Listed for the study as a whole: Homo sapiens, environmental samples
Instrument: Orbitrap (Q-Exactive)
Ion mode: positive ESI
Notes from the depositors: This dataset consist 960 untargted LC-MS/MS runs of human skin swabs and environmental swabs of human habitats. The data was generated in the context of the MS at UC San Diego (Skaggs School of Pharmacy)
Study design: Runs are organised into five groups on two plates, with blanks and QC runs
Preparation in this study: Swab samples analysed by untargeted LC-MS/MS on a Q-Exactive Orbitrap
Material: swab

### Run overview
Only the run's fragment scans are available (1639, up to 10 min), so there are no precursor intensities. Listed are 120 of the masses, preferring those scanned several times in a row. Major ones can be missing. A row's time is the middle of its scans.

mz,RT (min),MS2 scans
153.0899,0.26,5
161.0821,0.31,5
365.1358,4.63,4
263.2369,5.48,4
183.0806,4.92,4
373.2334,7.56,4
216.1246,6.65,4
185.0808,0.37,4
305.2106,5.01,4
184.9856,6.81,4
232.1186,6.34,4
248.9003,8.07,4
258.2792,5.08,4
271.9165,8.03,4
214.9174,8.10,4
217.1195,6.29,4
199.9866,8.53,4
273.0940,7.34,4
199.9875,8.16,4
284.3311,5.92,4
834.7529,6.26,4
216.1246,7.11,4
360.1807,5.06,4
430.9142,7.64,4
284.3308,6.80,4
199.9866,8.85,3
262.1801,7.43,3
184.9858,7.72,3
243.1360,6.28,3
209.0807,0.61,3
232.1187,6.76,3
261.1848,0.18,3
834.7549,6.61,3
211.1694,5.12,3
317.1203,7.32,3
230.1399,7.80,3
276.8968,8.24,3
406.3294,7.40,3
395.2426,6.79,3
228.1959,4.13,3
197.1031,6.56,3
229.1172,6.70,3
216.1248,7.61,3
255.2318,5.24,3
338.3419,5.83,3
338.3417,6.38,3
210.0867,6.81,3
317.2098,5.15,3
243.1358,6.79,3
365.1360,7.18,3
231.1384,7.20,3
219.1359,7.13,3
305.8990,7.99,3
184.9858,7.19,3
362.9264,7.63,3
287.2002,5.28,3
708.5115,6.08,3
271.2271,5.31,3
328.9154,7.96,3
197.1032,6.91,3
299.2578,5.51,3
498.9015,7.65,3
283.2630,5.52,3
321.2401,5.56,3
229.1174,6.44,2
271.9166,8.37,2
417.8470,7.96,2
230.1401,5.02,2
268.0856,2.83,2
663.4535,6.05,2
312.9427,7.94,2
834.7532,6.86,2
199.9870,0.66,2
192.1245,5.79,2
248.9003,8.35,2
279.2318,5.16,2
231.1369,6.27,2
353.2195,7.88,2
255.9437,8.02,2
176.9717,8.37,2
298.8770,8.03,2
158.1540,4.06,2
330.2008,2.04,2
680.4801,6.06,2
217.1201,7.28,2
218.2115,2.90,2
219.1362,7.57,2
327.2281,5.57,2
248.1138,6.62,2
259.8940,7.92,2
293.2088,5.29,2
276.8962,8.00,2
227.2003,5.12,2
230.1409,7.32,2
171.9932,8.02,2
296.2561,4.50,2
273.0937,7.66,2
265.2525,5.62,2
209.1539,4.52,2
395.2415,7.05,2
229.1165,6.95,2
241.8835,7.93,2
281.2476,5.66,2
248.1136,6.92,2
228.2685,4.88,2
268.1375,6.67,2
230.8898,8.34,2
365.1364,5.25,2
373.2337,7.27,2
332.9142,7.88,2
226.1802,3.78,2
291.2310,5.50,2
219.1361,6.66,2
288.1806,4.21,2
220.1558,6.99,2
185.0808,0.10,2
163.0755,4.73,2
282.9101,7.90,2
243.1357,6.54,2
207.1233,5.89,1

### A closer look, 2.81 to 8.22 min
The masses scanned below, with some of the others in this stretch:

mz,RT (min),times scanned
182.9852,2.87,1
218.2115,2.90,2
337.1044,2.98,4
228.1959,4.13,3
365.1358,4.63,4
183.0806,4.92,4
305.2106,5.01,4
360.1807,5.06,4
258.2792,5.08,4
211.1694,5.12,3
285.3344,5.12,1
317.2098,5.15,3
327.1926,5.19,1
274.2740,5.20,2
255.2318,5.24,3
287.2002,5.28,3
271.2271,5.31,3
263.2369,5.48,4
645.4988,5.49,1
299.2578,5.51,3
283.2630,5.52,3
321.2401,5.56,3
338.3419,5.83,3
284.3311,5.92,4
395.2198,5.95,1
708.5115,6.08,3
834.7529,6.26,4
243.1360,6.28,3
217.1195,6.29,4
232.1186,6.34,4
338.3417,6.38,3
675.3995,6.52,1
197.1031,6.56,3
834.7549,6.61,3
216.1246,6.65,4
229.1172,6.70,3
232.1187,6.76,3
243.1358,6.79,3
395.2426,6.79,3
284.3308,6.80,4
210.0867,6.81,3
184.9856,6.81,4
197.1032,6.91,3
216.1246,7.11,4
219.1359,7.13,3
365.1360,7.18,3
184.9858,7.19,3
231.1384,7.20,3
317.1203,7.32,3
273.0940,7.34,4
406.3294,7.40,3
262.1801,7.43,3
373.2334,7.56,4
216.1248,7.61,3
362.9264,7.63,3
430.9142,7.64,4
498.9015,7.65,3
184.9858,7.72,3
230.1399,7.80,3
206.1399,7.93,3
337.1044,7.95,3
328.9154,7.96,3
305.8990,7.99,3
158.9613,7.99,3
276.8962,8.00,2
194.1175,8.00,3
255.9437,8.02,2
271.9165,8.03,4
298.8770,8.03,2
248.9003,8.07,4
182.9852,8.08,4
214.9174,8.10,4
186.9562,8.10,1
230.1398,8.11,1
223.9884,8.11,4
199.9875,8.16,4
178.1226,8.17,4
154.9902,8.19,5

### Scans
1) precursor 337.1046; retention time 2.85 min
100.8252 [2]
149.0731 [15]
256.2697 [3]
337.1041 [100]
Composition C18H18NaO5+; not identified further. Another ion of the same compound would help confirm this.

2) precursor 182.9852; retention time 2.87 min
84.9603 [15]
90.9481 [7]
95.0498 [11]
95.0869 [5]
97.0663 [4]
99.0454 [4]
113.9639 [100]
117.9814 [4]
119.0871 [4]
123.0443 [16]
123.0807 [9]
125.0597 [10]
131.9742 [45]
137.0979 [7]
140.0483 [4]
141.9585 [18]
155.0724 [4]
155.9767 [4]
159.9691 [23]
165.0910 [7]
Reads as iron adduct ion (FeC5H7N2O2+). This scan alone may not settle the call.

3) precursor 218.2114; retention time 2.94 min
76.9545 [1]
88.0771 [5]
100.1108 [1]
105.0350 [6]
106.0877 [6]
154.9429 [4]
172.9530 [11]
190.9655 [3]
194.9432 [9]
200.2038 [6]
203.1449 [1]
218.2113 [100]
Tentative composition C12H28NO2+. This scan alone may not settle the call.

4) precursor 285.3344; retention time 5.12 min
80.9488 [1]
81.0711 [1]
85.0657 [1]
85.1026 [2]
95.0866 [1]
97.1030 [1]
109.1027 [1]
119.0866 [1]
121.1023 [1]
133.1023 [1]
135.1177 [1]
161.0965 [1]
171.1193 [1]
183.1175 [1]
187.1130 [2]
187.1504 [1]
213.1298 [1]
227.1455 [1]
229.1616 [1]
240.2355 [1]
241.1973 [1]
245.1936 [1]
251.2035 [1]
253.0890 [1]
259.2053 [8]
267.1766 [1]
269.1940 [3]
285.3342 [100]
Tentative composition C19H42N+. What was isolated is the M+1 isotope of that ion.

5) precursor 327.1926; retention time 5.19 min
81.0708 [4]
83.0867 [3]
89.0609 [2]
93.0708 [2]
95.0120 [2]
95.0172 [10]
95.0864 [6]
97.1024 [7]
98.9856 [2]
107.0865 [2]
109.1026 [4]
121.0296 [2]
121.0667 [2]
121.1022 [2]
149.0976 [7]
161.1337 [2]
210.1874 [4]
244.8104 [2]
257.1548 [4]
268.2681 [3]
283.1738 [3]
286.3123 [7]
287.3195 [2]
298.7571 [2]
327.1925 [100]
Composition C19H28NaO3+; not identified further. Another ion of the same compound would help confirm this.

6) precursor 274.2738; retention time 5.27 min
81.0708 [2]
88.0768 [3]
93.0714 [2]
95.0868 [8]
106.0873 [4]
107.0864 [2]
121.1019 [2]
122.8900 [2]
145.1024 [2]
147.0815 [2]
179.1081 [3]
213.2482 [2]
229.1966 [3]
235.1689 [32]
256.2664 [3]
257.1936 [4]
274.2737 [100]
Composition C16H36NO2+; not identified further.

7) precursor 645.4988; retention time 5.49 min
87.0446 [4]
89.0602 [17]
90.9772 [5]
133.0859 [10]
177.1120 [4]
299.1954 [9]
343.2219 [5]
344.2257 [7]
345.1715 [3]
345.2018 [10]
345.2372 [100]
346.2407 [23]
Tentative composition C32H70NO11+. What was isolated is the M+1 isotope of that ion.

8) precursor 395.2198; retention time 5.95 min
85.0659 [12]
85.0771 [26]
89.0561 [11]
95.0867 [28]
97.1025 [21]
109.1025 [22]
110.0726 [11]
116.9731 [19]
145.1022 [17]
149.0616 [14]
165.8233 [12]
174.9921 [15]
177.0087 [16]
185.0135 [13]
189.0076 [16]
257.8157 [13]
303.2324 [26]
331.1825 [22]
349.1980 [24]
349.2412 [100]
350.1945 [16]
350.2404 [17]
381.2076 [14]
By mass alone: 145.1022 C11H13+, 85.0771 C4H9N2+.

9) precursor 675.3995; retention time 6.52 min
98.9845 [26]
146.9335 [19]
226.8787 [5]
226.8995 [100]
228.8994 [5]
Candidate ion formulas, none certain: C33H65KO9P+ 0.10.

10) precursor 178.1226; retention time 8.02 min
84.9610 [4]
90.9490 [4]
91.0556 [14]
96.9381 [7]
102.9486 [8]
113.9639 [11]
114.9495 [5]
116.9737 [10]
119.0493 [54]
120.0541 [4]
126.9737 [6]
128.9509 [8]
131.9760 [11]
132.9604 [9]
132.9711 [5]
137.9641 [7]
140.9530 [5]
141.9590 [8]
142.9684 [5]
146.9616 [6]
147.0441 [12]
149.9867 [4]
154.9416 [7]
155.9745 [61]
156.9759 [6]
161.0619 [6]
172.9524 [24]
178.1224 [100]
Tentative composition C11H16NO+.

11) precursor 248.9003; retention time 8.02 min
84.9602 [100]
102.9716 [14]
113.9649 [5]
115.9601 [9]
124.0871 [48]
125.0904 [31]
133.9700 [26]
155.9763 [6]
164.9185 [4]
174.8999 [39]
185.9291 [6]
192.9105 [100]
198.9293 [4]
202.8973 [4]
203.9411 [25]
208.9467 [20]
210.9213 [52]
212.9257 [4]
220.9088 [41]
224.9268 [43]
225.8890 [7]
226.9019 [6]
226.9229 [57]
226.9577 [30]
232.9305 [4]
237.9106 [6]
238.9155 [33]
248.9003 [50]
Likely inorganic or metal-containing ion.

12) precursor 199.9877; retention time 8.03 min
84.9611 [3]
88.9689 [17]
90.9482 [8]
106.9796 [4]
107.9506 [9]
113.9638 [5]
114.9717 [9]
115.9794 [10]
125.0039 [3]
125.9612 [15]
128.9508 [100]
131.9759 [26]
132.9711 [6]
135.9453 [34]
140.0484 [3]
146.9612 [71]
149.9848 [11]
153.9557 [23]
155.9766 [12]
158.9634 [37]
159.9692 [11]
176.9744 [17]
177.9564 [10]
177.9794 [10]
Likely inorganic or metal-containing ion.

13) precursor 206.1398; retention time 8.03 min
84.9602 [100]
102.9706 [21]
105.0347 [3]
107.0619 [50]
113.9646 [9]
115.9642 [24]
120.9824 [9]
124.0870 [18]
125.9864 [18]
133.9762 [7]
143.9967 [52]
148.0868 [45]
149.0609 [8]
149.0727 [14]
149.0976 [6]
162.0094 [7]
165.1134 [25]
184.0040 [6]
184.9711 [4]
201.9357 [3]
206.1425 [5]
Tentative composition C10H16N5+. This spectrum alone may not be enough to confirm it. Some main peaks are unassigned, so the spectrum may be mixed.

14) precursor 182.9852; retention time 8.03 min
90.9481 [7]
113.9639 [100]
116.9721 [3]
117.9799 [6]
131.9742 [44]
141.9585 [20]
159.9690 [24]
Likely inorganic or metal-containing ion.

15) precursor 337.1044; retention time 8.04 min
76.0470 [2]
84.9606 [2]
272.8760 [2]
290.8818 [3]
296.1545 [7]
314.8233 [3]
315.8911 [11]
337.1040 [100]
Composition C18H18NaO5+; not identified further. Another ion of the same compound would help confirm this.

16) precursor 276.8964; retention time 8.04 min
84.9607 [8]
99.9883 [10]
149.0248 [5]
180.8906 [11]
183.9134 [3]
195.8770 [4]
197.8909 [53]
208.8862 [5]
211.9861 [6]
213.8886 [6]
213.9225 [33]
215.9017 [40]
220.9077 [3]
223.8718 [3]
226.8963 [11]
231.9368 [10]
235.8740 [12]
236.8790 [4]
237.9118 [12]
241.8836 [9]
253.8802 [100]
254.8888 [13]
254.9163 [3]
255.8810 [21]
Likely inorganic or metal-containing ion.

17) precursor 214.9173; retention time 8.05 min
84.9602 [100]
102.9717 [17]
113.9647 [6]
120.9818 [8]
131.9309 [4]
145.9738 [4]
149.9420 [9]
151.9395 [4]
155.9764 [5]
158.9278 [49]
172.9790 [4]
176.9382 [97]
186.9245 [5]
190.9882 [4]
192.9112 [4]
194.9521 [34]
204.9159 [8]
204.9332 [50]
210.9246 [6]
Likely inorganic or metal-containing ion.

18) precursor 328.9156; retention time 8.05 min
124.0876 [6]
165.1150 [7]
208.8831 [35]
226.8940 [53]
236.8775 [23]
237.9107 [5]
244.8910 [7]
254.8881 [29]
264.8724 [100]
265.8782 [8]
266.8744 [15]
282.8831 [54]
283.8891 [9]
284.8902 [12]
Likely inorganic or metal-containing ion.

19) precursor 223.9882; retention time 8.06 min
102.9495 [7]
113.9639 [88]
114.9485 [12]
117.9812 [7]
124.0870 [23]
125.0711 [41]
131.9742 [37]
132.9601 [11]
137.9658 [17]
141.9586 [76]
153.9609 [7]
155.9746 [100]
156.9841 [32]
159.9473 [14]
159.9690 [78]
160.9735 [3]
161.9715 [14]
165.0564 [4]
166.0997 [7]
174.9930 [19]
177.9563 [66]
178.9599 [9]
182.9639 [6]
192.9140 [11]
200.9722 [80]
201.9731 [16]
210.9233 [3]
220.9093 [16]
Likely inorganic or metal-containing ion.

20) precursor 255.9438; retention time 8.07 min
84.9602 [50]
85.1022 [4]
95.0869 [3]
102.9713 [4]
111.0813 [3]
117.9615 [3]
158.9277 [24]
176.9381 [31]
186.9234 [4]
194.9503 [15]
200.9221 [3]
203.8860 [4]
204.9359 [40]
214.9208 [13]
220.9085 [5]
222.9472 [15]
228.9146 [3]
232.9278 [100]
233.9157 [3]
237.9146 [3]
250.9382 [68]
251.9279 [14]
Likely inorganic or metal-containing ion.

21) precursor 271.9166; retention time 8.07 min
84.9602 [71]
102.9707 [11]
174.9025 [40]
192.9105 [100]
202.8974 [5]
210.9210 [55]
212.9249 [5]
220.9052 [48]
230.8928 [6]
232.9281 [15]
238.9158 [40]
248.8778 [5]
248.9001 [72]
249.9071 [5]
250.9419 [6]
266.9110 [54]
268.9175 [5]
Likely inorganic or metal-containing ion.

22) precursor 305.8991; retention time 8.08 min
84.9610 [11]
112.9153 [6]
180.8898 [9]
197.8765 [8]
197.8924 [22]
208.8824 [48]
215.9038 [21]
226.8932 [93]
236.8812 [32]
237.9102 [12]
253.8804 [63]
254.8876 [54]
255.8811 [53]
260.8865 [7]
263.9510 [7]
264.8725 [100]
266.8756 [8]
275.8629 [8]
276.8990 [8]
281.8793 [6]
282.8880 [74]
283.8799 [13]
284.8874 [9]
Likely inorganic or metal-containing ion.

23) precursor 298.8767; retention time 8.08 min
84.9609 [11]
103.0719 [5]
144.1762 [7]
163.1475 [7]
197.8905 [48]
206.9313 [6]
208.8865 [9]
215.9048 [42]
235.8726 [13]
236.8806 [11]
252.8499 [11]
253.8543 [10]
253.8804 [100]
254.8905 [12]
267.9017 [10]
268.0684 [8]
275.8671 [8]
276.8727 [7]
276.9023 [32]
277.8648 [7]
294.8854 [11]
Likely inorganic or metal-containing ion.

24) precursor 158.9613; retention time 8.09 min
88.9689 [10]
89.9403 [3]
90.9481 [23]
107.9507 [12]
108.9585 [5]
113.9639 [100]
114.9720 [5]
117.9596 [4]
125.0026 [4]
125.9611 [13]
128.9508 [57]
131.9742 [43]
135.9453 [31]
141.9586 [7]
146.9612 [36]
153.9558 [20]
Likely salt cluster ion.

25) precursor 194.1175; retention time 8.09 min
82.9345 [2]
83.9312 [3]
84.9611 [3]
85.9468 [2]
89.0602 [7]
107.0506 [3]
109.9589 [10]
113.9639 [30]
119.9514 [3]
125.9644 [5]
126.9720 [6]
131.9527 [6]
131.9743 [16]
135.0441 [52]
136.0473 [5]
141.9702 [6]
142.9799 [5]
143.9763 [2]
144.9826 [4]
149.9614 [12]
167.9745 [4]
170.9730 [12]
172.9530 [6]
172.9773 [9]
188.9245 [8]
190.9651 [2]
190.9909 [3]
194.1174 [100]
Tentative composition C11H16NO2+.

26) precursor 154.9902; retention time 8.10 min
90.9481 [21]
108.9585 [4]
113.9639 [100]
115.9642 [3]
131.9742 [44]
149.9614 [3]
Likely inorganic or metal-containing ion.

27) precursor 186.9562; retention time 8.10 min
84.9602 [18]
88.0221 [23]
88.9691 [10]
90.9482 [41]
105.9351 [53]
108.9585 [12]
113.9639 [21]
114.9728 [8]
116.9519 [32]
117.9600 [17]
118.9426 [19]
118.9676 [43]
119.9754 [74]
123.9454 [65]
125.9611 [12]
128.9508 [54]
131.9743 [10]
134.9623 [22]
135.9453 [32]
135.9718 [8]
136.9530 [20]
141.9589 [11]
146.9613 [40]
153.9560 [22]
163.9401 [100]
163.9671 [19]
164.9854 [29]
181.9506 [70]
Likely inorganic or metal-containing ion.

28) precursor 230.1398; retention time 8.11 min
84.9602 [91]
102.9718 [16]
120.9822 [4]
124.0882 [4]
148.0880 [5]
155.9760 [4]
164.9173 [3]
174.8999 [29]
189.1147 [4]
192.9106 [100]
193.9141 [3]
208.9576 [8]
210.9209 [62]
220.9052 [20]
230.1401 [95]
Tentative composition C12H16N5+. Some main peaks are unassigned, so the spectrum may be mixed.

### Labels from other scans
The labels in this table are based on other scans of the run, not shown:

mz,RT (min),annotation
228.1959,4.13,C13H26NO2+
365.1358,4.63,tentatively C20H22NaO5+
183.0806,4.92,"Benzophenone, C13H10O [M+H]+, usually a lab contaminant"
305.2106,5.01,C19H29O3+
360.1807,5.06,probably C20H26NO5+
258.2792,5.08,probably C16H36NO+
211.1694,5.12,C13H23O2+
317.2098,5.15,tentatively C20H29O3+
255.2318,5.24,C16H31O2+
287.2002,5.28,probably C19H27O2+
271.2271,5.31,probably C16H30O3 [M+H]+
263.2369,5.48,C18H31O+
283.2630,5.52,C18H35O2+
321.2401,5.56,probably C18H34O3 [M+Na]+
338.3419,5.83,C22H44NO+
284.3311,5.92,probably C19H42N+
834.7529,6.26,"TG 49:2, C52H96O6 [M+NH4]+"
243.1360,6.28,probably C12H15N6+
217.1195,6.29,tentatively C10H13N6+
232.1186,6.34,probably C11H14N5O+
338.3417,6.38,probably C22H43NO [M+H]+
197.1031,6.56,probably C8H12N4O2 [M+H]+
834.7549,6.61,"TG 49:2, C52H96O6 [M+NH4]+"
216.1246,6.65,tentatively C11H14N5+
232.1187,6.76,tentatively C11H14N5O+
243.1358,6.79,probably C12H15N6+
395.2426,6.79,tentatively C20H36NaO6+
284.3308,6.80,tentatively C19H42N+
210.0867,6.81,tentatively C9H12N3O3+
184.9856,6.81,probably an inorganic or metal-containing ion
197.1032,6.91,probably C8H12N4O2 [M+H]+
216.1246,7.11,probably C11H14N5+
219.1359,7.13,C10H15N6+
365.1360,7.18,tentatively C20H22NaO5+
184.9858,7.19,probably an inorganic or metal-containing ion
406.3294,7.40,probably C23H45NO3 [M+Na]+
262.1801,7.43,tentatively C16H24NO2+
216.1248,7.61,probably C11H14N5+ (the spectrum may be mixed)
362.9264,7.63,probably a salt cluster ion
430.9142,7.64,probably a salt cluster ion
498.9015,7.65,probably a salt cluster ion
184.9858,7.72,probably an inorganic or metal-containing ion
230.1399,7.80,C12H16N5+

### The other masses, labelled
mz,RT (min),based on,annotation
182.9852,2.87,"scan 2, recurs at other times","probably an iron adduct ion (perhaps background, or a peak's tail)"
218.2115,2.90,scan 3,tentatively C12H28NO2+
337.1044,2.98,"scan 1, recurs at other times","probably C18H18NaO5+ (perhaps background, or a peak's tail)"
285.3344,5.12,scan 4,perhaps an isotope peak of C19H42N+
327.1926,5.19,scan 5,probably C19H28NaO3+
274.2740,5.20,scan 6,probably C16H36NO2+
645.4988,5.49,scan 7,perhaps an isotope peak of C32H70NO11+
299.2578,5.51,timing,probably [M+H]+ of the molecule that gives 321.2401 (C18H34O3)
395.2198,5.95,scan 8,no label
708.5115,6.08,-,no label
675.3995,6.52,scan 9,no label
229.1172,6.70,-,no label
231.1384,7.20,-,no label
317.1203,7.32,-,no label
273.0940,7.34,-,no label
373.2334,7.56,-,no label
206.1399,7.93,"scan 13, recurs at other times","tentatively C10H16N5+ (the spectrum may be mixed) (perhaps background, or a peak's tail)"
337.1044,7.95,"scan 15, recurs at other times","probably C18H18NaO5+ (perhaps background, or a peak's tail)"
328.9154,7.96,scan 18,probably an inorganic or metal-containing ion
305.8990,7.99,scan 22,probably an inorganic or metal-containing ion
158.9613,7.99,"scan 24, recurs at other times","probably a salt cluster ion (perhaps background, or a peak's tail)"
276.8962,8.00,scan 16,probably an inorganic or metal-containing ion
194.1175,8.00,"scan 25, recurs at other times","tentatively C11H16NO2+ (perhaps background, or a peak's tail)"
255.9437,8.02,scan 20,probably an inorganic or metal-containing ion
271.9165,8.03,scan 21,probably an inorganic or metal-containing ion
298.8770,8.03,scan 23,probably an inorganic or metal-containing ion
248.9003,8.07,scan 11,probably an inorganic or metal-containing ion
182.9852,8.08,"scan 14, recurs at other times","probably an inorganic or metal-containing ion (perhaps background, or a peak's tail)"
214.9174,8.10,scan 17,probably an inorganic or metal-containing ion
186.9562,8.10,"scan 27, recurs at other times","probably an inorganic or metal-containing ion (perhaps background, or a peak's tail)"
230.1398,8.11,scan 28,tentatively C12H16N5+ (the spectrum may be mixed)
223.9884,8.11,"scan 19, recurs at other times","probably an inorganic or metal-containing ion (perhaps background, or a peak's tail)"
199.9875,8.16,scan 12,probably an inorganic or metal-containing ion
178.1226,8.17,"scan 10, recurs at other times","tentatively C11H16NO+ (perhaps background, or a peak's tail)"
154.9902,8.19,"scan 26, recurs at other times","probably an inorganic or metal-containing ion (perhaps background, or a peak's tail)"

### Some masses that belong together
- At 5.56 min, 2 masses probably come from one molecule, C18H34O3: 321.2401 [M+Na]+ and 299.2578 [M+H]+.